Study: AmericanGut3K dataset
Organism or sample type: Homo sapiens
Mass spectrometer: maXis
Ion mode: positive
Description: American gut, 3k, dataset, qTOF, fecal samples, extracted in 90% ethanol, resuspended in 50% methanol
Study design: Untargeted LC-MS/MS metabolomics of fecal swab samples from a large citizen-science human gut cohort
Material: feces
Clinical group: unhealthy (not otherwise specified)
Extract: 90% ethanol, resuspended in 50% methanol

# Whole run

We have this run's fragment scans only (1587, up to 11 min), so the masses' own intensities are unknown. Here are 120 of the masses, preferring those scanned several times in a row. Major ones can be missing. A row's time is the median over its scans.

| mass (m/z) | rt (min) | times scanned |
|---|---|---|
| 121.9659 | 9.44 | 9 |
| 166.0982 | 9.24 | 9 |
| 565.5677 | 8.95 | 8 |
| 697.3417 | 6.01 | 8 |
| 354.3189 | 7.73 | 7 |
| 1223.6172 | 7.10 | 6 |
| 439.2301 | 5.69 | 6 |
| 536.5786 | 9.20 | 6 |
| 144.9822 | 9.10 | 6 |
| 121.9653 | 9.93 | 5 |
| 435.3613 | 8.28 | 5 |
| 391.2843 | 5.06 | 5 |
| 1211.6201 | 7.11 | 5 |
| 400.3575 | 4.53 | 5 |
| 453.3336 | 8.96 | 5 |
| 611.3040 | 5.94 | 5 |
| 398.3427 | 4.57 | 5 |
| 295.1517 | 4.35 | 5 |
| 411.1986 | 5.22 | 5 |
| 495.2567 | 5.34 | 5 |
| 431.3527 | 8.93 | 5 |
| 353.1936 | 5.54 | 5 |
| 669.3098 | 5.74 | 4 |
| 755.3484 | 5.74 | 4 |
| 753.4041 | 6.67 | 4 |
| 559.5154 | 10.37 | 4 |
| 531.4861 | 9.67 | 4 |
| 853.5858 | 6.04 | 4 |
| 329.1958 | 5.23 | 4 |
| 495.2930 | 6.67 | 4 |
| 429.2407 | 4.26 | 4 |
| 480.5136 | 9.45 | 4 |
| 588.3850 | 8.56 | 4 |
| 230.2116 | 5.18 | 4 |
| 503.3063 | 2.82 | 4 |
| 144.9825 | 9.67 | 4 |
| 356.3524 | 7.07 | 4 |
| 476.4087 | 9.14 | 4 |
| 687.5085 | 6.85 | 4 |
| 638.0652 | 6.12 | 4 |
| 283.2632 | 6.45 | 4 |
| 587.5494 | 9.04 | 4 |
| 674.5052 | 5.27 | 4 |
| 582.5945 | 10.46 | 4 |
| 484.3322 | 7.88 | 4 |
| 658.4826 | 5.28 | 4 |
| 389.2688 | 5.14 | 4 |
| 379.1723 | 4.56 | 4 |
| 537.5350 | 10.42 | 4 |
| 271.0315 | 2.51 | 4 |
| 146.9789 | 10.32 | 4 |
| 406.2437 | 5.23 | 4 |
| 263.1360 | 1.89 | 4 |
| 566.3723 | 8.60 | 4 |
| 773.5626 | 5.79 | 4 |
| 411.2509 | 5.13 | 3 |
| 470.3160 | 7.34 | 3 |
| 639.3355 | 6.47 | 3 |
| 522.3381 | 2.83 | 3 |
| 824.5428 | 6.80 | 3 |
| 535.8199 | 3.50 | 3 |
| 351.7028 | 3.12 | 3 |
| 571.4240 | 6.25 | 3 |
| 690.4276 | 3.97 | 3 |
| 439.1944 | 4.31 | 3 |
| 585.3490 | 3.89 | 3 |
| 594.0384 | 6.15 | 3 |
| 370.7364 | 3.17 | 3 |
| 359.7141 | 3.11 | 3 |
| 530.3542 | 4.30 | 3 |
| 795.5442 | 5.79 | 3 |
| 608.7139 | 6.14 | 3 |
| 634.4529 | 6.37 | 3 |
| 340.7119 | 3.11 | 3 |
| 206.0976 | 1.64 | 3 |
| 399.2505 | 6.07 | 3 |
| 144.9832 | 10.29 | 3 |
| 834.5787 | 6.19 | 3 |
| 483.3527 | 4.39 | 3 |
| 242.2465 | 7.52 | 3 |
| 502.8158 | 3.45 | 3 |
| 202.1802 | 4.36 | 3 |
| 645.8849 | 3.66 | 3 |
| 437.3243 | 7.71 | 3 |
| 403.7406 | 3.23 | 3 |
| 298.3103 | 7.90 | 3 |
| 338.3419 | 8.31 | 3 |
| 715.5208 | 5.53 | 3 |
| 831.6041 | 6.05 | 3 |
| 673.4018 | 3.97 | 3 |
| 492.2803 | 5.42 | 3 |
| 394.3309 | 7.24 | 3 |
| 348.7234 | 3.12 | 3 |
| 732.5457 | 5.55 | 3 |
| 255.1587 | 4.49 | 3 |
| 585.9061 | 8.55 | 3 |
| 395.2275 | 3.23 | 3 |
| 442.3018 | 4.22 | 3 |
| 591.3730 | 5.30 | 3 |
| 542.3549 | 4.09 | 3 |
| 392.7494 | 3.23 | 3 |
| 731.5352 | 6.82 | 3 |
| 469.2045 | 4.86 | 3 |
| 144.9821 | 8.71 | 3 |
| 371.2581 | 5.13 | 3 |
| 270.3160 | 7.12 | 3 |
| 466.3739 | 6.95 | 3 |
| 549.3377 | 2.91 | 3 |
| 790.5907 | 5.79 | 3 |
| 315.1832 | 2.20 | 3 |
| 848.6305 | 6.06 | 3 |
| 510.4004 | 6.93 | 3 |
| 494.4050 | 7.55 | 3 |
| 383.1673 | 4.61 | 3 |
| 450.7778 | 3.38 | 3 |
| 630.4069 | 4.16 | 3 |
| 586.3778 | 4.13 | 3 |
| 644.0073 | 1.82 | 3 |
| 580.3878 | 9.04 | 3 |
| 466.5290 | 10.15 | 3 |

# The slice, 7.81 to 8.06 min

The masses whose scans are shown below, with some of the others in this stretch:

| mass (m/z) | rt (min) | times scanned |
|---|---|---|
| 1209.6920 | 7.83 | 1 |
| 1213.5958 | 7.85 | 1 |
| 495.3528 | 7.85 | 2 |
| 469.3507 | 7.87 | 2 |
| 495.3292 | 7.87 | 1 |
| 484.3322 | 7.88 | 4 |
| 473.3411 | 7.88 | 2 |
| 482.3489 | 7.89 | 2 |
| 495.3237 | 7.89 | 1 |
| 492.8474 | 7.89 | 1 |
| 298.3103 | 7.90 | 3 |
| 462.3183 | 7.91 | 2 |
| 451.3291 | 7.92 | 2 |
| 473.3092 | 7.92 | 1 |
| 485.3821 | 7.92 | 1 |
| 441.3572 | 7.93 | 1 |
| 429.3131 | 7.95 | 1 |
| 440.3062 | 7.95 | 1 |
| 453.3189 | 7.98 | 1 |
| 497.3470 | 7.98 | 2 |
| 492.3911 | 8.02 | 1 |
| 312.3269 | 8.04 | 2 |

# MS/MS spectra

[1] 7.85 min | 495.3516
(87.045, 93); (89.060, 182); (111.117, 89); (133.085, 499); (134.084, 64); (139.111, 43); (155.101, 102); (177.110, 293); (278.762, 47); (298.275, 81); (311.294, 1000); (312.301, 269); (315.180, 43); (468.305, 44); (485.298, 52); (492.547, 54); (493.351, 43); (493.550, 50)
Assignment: By mass alone: 111.117 C8H15+, 89.060 C4H9O2+, 87.045 C4H7O2+. Possible markers: 89.060 (polyethylene glycol unit).

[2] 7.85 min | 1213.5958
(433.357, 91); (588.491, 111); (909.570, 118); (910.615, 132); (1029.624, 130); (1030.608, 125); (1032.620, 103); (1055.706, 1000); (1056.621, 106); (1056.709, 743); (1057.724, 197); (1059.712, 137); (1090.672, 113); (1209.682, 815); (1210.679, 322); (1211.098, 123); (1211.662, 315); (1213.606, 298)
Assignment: Unknown.

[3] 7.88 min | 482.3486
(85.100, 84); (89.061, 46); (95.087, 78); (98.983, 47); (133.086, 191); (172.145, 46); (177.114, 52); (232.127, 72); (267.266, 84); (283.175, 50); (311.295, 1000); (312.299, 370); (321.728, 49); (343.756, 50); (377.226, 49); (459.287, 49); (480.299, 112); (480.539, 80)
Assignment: By mass alone: 133.086 C6H13O3+, 85.100 C6H13+. Possible markers: 133.086 (polyethylene glycol unit).

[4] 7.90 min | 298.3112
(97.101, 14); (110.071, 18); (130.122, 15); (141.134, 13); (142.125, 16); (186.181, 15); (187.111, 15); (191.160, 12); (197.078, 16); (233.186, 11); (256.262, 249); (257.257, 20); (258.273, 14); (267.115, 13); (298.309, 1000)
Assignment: Likely formula C19H39NO ([M+H]+, ion C19H40NO+). A better scan would help confirm this.
Fragment ions: 97.101 C7H13+; 130.122 C7H16NO+; 256.262 C16H34NO+; 298.309 C19H40NO+ precursor

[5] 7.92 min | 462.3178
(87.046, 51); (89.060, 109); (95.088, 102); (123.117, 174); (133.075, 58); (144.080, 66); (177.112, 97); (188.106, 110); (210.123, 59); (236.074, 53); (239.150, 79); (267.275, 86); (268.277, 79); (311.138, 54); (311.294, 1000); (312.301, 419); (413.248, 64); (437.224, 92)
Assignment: Tentative composition C27H44NO5+. A better scan would help confirm this.
Ranked candidates for C27H40O5 [M+NH4]+: CC1CCC2(OC1)OC1CC3C4CCC5CC(O)CCC5(C)C4C(=O)C(=O)C3(C)C1C2C (10%); CC1COC2(OC3CC4C5CCC6CC(O)CCC6(C)C5CC(=O)C4(C)C3C2C)C(=O)C1 (7%); Nummularogenin, CC1CCC2(OC1)OC1CC3C4CCC5CC(O)C(=O)CC5(C)C4CC(=O)C3(C)C1C2C (3%); something else (80%)
Fragment ions: 123.117 C9H15+; 188.106 C12H14NO+; 311.294 C20H39O2+

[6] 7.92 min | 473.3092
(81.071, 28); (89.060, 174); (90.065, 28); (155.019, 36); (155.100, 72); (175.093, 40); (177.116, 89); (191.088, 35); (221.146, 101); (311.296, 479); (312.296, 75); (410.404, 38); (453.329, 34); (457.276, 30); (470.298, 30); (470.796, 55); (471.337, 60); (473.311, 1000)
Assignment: Tentative composition C25H45O8+. A better scan would help confirm this.

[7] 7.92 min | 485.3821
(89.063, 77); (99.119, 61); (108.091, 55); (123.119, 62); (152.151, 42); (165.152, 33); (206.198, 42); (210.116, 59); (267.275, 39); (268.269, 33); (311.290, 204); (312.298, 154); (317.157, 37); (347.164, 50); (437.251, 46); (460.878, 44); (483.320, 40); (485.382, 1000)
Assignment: Tentative composition C28H53O6+. A better scan would help confirm this.

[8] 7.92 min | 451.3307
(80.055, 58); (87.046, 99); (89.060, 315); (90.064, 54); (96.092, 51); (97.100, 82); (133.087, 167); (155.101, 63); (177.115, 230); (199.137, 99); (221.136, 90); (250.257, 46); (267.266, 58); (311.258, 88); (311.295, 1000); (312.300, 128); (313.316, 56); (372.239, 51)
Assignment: By mass alone: 133.087 C6H13O3+, 89.060 C4H9O2+. Possible markers: 133.087 (polyethylene glycol unit), 89.060 (polyethylene glycol unit).

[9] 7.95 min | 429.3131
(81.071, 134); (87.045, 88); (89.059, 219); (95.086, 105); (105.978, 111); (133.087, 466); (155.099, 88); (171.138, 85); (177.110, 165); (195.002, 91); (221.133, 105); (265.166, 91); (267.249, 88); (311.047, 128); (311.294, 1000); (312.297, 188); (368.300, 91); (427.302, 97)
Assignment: By mass alone: 171.138 C10H19O2+, 95.086 C7H11+, 89.059 C4H9O2+. Possible markers: 89.059 (polyethylene glycol unit).

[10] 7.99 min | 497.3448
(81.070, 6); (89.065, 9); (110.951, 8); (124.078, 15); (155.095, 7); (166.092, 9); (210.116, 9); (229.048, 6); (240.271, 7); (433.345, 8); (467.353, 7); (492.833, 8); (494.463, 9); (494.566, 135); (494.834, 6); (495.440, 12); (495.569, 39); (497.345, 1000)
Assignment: Tentative composition C28H49O7+. A better scan would help confirm this.

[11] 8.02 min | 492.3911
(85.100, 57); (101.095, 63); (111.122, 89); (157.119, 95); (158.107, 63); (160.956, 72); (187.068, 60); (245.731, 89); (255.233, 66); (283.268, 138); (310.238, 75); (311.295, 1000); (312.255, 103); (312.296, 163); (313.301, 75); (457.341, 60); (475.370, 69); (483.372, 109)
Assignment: [M+NH4]+ of C26H50O7; a weak lead is 2-[2-[2-(2-octadecanoyloxyethoxy)ethoxy]ethoxy]acetic acid, CCCCCCCCCCCCCCCCCC(=O)OCCOCCOCCOCC(=O)O or something close to it. A better scan would help confirm this.
Fragment ions: 85.100 C6H13+; 101.095 C6H13O+; 255.233 C16H31O2+; 311.295 C20H39O2+

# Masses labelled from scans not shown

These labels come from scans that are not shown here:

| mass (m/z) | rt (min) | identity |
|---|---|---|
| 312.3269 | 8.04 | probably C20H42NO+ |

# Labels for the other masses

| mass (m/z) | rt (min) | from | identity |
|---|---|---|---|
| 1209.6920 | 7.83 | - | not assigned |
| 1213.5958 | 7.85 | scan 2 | not assigned |
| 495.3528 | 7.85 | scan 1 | not assigned |
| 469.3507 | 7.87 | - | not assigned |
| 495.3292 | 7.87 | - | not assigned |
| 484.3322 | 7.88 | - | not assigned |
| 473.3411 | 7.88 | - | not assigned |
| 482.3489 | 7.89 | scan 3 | not assigned |
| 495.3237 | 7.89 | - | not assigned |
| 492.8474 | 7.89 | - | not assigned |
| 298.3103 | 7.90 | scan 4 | probably C19H39NO [M+H]+ |
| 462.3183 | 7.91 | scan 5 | tentatively C27H44NO5+ |
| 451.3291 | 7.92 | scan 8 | not assigned |
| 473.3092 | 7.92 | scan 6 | tentatively C25H45O8+ |
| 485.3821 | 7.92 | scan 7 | tentatively C28H53O6+ |
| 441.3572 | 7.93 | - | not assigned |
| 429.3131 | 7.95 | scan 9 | not assigned |
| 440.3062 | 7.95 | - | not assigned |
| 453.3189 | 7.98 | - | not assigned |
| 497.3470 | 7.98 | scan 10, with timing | tentatively C28H49O7+, though it may just be [M+Na]+ of the molecule that gives 492.3911 (C26H50O7), usually a lab contaminant |
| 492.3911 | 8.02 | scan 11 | tentatively 2-[2-[2-(2-octadecanoyloxyethoxy)ethoxy]ethoxy]acetic acid or an isomer, C26H50O7 [M+NH4]+, usually a lab contaminant |